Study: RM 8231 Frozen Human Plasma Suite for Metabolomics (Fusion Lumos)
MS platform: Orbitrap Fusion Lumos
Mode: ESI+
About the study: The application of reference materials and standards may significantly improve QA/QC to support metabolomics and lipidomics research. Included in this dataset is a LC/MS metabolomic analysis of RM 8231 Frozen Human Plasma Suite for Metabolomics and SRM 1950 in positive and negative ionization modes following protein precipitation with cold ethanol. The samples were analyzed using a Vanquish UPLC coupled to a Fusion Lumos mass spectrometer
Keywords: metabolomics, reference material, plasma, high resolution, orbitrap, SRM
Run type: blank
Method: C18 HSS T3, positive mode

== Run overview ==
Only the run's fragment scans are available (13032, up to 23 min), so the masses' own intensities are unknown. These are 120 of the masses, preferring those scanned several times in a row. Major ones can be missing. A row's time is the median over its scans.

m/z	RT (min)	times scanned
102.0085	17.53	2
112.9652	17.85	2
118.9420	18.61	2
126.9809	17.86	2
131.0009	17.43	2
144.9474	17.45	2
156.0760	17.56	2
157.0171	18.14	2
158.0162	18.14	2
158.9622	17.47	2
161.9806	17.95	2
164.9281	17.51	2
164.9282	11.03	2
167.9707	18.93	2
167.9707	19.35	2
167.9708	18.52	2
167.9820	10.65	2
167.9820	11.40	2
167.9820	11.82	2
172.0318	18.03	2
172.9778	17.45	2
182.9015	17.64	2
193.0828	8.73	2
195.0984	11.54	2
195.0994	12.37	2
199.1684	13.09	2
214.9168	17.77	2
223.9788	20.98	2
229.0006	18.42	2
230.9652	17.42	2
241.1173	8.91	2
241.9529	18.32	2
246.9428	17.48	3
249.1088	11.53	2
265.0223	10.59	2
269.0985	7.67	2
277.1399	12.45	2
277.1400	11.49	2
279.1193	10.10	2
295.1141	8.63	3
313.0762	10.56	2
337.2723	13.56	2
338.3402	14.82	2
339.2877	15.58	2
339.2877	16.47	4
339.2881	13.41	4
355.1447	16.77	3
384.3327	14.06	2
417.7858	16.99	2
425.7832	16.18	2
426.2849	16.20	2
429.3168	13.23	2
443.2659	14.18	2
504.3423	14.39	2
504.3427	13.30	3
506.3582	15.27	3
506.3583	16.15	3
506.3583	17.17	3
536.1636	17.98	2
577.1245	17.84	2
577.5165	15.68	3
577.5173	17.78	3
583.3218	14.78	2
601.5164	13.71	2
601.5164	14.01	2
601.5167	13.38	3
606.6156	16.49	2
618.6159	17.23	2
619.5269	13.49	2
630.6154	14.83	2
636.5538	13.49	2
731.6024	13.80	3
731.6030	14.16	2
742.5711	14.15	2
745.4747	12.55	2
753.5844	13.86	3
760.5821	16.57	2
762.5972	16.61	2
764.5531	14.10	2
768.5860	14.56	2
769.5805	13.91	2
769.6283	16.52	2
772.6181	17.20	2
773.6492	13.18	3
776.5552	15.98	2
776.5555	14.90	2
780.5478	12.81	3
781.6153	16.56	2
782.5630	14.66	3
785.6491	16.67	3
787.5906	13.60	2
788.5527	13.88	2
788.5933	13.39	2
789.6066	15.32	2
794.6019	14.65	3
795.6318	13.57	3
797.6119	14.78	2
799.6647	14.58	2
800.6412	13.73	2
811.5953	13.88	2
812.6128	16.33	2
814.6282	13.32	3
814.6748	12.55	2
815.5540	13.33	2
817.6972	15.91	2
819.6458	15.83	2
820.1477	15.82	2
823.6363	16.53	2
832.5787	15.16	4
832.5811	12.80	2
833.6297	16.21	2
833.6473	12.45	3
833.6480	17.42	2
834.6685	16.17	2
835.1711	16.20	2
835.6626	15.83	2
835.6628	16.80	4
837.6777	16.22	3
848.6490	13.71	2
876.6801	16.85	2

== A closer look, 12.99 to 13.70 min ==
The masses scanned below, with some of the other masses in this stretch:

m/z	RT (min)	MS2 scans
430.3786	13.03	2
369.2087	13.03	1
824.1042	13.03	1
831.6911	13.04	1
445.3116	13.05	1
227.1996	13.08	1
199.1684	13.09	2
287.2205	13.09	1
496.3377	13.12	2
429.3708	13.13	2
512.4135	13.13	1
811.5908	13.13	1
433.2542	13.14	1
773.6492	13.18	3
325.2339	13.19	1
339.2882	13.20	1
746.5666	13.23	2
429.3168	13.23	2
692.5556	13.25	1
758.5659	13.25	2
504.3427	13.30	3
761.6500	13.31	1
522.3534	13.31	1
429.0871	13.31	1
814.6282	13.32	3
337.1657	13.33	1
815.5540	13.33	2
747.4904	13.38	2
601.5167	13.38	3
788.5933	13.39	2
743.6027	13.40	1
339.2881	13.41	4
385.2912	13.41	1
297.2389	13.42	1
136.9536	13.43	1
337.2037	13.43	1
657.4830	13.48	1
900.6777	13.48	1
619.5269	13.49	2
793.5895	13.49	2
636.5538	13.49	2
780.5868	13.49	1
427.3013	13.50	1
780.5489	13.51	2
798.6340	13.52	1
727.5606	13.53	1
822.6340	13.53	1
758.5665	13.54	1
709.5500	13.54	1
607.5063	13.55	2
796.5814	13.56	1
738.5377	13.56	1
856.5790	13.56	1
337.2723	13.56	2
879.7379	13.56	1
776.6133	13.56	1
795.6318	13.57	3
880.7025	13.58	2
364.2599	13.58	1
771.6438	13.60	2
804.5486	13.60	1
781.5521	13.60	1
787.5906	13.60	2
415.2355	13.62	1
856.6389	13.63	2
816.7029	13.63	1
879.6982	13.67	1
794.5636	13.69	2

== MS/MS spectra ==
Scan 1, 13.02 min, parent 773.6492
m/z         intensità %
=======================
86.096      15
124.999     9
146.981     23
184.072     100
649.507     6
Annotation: C44H90N2O6P+; most likely C44H89N2O6P as [M+H]+. No structure assigned. Confidence 0.92.
Fragment ions:
m/z 184.072 C5H15NO4P+
m/z 124.999 C2H6O4P+
m/z 86.096 C5H12N+

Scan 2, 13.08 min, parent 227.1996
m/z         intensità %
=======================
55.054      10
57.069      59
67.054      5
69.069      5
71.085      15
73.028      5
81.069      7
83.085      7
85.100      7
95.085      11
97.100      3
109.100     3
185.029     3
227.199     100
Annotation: Ion formula C14H27O2+; adduct and structure open. Confidence 1.00.
Fragment ions:
m/z 227.199 C14H27O2+ precursor
m/z 109.100 C8H13+
m/z 97.100 C7H13+
m/z 95.085 C7H11+
m/z 85.100 C6H13+
m/z 83.085 C6H11+
m/z 81.069 C6H9+
m/z 73.028 C3H5O2+
m/z 71.085 C5H11+
m/z 69.069 C5H9+
m/z 67.054 C5H7+
m/z 57.069 C4H9+
m/z 55.054 C4H7+

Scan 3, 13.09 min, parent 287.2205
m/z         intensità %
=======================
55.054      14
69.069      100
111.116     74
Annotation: C16H30O4, seen as [M+H]+. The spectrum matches 2,2,4-Trimethyl-1,3-pentadienol diisobutyrate, O(CC(C)(C)C(OC(=O)C(C)C)C(C)C)C(=O)C(C)C (MSI level 2). Regioisomers cannot be ruled out by MS2.
Fragment ions:
m/z 111.116 C8H15+
m/z 69.069 C5H9+
m/z 55.054 C4H7+

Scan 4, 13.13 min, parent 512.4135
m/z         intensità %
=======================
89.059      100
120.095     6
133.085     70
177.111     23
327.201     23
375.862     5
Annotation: C26H58NO8+; most likely C26H54O8 as [M+NH4]+. No structure assigned. Confidence 0.96.
Fragment ions:
m/z 177.111 C8H17O4+
m/z 133.085 C6H13O3+
m/z 89.059 C4H9O2+

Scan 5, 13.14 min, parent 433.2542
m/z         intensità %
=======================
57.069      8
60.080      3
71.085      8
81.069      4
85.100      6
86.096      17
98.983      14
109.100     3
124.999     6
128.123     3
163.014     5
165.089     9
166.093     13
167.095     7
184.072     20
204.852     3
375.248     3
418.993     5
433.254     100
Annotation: By mass alone: 109.100 C8H13+, 86.096 C5H12N+, 85.100 C6H13+, 81.069 C6H9+, 71.085 C5H11+, 60.080 C3H10N+, 57.069 C4H9+.

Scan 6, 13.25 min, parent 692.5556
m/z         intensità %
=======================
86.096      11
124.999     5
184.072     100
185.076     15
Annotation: ether phosphatidylcholine; PC O-30:0; C38H78NO7P; [M+H]+.
Fragment ions:
m/z 184.072 C5H15NO4P+
m/z 124.999 C2H6O4P+
m/z 86.096 C5H12N+

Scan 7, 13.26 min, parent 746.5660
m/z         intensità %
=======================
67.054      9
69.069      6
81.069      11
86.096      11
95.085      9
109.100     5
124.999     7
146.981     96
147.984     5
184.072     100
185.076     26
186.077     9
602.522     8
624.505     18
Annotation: Ion formula C41H81NO8P+; adduct and structure open. Confidence 0.91.
Fragment ions:
m/z 624.505 C37H71NO4P+
m/z 602.522 C35H73NO4P+
m/z 184.072 C5H15NO4P+
m/z 124.999 C2H6O4P+
m/z 109.100 C8H13+
m/z 95.085 C7H11+
m/z 86.096 C5H12N+
m/z 81.069 C6H9+
m/z 69.069 C5H9+
m/z 67.054 C5H7+

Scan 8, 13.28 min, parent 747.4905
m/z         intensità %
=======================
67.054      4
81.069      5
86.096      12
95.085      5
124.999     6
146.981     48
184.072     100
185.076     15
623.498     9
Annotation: By mass alone: 95.085 C7H11+, 86.096 C5H12N+, 81.069 C6H9+.

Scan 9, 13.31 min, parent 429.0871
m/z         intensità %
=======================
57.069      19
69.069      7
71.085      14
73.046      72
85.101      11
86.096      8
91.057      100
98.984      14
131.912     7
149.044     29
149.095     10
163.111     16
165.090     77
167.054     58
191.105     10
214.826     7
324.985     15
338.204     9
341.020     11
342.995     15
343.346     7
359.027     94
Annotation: Reads as siloxane background ion. Confidence 0.95.

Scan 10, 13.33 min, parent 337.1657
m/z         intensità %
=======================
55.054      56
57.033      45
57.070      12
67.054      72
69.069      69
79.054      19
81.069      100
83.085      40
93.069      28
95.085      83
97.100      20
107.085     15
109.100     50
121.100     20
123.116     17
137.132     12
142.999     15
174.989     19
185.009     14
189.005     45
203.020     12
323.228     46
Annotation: By mass alone: 137.132 C10H17+, 123.116 C9H15+, 121.100 C9H13+, 109.100 C8H13+, 107.085 C8H11+, 97.100 C7H13+, 95.085 C7H11+, 93.069 C7H9+, 83.085 C6H11+, 81.069 C6H9+, 79.054 C6H7+, 69.069 C5H9+, 67.054 C5H7+, 57.070 C4H9+, 57.033 C3H5O+, 55.054 C4H7+. Ranked ion formulas (unconfirmed): C15H29O6S+, score 0.29.

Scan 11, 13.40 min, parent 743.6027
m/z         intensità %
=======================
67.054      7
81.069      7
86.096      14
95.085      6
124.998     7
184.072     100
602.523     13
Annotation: Fragments are those of a sphingomyelin. Mass fits SM 37:2;O2, C42H83N2O6P, as [M+H]+. Only the total of carbons and double bonds is known.
Fragment ions:
m/z 602.523 C35H73NO4P+
m/z 184.072 C5H15NO4P+
m/z 124.998 C2H6O4P+
m/z 95.085 C7H11+
m/z 86.096 C5H12N+
m/z 81.069 C6H9+
m/z 67.054 C5H7+

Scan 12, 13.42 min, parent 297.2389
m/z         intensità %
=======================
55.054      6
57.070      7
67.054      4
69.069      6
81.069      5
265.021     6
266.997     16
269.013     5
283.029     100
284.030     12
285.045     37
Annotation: By mass alone: 69.069 C5H9+, 57.070 C4H9+, 55.054 C4H7+.

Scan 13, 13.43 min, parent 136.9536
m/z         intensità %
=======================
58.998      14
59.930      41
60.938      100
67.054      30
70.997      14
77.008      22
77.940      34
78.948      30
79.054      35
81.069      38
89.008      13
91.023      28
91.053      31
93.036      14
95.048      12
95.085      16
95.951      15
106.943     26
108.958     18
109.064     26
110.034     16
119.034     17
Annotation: Precursor loses CO to 108.958, CH2O to 106.943.

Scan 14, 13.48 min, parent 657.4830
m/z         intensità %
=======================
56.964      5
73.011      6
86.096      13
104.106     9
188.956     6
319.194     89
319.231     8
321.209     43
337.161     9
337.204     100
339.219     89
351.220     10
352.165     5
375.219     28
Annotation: By mass alone: 104.106 C5H14NO+, 86.096 C5H12N+.

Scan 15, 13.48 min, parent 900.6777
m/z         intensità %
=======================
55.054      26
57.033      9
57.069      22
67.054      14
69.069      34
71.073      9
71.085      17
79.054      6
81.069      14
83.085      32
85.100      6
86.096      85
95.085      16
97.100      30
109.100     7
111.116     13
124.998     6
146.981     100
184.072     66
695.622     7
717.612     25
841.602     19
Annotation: Likely the lipid PC O-44:5 (C52H96NO7P, [M+Na]+). This ion alone may not settle the call. Confidence 0.87.
Fragment ions:
m/z 841.602 C49H87NaO7P+ (C3H9N lost)
m/z 146.981 C2H5NaO4P+
m/z 111.116 C8H15+
m/z 109.100 C8H13+
m/z 97.100 C7H13+
m/z 95.085 C7H11+
m/z 86.096 C5H12N+
m/z 85.100 C6H13+
m/z 83.085 C6H11+
m/z 81.069 C6H9+
m/z 79.054 C6H7+
m/z 71.085 C5H11+
m/z 69.069 C5H9+
m/z 67.054 C5H7+
m/z 57.069 C4H9+
m/z 57.033 C3H5O+
m/z 55.054 C4H7+

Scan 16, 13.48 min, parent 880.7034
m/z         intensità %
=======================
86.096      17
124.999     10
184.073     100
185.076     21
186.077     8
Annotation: Likely the lipid PC O-44:5 (C52H96NO7P, [M+H]+). What was isolated is the M+2 isotope of that ion. Confidence 0.76.

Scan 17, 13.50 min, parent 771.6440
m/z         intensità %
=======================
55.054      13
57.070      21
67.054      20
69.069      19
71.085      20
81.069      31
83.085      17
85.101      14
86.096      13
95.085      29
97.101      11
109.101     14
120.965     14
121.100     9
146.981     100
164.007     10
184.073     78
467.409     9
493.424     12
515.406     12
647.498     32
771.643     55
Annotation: By mass alone: 121.100 C9H13+, 109.101 C8H13+, 97.101 C7H13+, 95.085 C7H11+, 86.096 C5H12N+, 85.101 C6H13+, 83.085 C6H11+, 81.069 C6H9+, 71.085 C5H11+, 69.069 C5H9+, 67.054 C5H7+, 57.070 C4H9+, 55.054 C4H7+.

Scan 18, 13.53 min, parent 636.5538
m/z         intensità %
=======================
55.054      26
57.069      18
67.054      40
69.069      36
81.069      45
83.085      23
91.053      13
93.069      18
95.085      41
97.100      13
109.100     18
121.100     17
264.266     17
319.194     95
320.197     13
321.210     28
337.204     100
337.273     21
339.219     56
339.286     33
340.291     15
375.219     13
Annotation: Tentative composition C39H74NO5+. Confidence 0.75.
Fragment ions:
m/z 339.286 C21H39O3+
m/z 337.273 C24H35N+•
m/z 264.266 C18H34N+
m/z 121.100 C9H13+
m/z 109.100 C8H13+
m/z 97.100 C7H13+
m/z 95.085 C7H11+
m/z 93.069 C7H9+
m/z 91.053 C7H7+
m/z 83.085 C6H11+
m/z 81.069 C6H9+
m/z 69.069 C5H9+
m/z 67.054 C5H7+
m/z 57.069 C4H9+
m/z 55.054 C4H7+

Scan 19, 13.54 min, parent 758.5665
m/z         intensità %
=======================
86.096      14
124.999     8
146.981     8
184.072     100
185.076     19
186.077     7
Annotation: Tentatively the lipid PC 34:2 (C42H80NO8P, [M+H]+). Confidence 0.52.
Fragment ions:
m/z 184.072 C5H15NO4P+
m/z 124.999 C2H6O4P+
m/z 86.096 C5H12N+

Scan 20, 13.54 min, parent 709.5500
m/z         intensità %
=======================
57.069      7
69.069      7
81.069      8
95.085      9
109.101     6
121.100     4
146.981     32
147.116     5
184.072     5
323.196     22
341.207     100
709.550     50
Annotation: Tentatively the lipid CE 20:5;O (C47H74O3, [M+Na]+). Confidence 0.51.
Fragment ions:
m/z 709.550 C47H74NaO3+ precursor
m/z 323.196 C20H28NaO2+
m/z 147.116 C11H15+
m/z 121.100 C9H13+
m/z 109.101 C8H13+
m/z 95.085 C7H11+
m/z 81.069 C6H9+
m/z 69.069 C5H9+
m/z 57.069 C4H9+

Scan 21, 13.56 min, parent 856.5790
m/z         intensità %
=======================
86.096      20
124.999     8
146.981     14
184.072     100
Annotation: [M+H]+ of PC 42:9, C50H82NO8P. Confidence 0.97.
Fragment ions:
m/z 184.072 C5H15NO4P+
m/z 124.999 C2H6O4P+
m/z 86.096 C5H12N+

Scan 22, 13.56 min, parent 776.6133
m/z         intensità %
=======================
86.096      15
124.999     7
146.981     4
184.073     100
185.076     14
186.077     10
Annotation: [M+H]+ of PC 35:0, C43H86NO8P. Confidence 0.96.
Fragment ions:
m/z 184.073 C5H15NO4P+
m/z 124.999 C2H6O4P+
m/z 86.096 C5H12N+

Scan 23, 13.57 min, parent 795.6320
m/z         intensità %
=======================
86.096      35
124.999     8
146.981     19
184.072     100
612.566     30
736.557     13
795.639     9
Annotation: Ion formula C44H89N2NaO6P+; adduct and structure open. Confidence 0.94.
Fragment ions:
m/z 736.557 C41H80NNaO6P+ (C3H9N lost)
m/z 146.981 C2H5NaO4P+
m/z 86.096 C5H12N+

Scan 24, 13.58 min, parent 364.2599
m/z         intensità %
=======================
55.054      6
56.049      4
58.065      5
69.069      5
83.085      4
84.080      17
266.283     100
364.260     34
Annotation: Ion formula C18H39NO4P+; adduct and structure open. May be an in-source fragment. Confidence 0.94.
Fragment ions:
m/z 364.260 C18H39NO4P+ precursor
m/z 266.283 C18H36N+ (H3PO4 lost)
m/z 84.080 C5H10N+
m/z 83.085 C6H11+
m/z 69.069 C5H9+
m/z 58.065 C3H8N+
m/z 56.049 C3H6N+
m/z 55.054 C4H7+

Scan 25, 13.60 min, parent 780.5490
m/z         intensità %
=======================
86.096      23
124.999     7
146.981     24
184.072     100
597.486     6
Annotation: Appears at about the same time as scan 19, and together they fit one molecule, C42H80NO8P, as [M+H]+ there and [M+Na]+ here. That would make the ion C42H80NNaO8P+.
Fragment ions:
m/z 146.981 C2H5NaO4P+
m/z 86.096 C5H12N+

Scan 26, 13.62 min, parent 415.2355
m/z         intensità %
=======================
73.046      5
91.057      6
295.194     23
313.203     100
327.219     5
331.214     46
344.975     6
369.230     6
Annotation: Ranked ion formulas (unconfirmed): C19H35N4O4S+, score 0.48.

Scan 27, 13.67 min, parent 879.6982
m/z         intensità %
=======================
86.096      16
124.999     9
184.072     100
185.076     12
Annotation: [M+H]+ of PC O-44:5, C52H96NO7P. What was isolated is the M+1 isotope of that ion. Confidence 0.91.

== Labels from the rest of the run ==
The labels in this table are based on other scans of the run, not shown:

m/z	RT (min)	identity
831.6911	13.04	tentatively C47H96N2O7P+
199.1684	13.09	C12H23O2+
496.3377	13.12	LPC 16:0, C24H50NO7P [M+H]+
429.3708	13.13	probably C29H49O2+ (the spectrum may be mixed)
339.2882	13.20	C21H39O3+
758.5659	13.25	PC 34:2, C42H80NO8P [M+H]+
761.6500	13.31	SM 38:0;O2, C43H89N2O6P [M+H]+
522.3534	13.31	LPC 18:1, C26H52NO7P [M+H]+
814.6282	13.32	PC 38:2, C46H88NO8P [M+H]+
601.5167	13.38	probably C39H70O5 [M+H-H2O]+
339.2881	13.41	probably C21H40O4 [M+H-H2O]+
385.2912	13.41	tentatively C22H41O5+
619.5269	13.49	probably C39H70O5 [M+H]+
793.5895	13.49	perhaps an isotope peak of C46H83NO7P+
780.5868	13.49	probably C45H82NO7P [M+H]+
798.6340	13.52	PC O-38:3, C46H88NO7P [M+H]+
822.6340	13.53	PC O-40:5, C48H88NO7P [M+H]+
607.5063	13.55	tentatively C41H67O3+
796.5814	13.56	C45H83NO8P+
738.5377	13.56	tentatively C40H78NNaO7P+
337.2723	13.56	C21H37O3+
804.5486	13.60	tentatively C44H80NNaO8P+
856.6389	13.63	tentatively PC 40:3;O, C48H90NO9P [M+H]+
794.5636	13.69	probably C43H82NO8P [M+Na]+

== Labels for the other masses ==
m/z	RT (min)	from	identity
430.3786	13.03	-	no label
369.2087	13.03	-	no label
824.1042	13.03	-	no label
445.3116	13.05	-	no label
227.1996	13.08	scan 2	C14H27O2+
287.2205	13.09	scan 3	putatively 2,2,4-Trimethyl-1,3-pentadienol diisobutyrate, C16H30O4 [M+H]+, usually a lab contaminant
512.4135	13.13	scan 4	probably C26H54O8 [M+NH4]+
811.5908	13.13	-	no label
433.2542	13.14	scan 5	no label
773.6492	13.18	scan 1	probably C44H89N2O6P [M+H]+
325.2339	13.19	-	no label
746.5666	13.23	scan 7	C41H81NO8P+
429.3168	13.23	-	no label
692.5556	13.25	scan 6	PC O-30:0, C38H78NO7P [M+H]+
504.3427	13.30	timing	probably [M+H-H2O]+ of the molecule that gives 522.3534 (LPC 18:1)
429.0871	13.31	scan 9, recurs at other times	probably a siloxane background ion (perhaps background, or a peak's tail)
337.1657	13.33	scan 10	no label
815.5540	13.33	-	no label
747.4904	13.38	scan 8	no label
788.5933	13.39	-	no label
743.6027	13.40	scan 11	SM 37:2;O2, C42H83N2O6P [M+H]+
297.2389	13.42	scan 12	no label
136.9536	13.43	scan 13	no label
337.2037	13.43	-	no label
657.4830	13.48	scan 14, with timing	probably [M+K]+ of the molecule that gives 619.5269 (C39H70O5)
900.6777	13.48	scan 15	likely PC O-44:5, C52H96NO7P [M+Na]+
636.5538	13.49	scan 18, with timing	probably [M+NH4]+ of the molecule that gives 619.5269 (C39H70O5)
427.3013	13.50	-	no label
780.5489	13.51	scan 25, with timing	probably [M+Na]+ of the molecule that gives 758.5665 (tentatively PC 34:2)
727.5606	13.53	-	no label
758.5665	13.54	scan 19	tentatively PC 34:2, C42H80NO8P [M+H]+
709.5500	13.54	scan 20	tentatively CE 20:5;O, C47H74O3 [M+Na]+
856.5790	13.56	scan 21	PC 42:9, C50H82NO8P [M+H]+
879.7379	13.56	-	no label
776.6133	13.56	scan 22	PC 35:0, C43H86NO8P [M+H]+
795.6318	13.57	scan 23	C44H89N2NaO6P+
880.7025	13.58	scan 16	perhaps an isotope peak of C52H97NO7P+
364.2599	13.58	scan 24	C18H39NO4P+
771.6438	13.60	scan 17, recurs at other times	no label (perhaps background, or a peak's tail)
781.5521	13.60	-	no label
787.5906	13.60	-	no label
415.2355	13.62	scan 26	no label
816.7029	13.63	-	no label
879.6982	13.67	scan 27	perhaps an isotope peak of C52H97NO7P+

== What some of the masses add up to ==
- At 13.31 min, 2 masses probably come from one molecule, LPC 18:1 (C26H52NO7P): 522.3534 [M+H]+ and 504.3427 [M+H-H2O]+.
- At 13.49 min, 3 masses probably come from one molecule, C39H70O5: 619.5269 [M+H]+, 636.5538 [M+NH4]+ and 657.4830 [M+K]+.
- At 13.54 min, 2 masses probably come from one molecule, tentatively PC 34:2 (C42H80NO8P): 758.5665 [M+H]+ and 780.5489 [M+Na]+.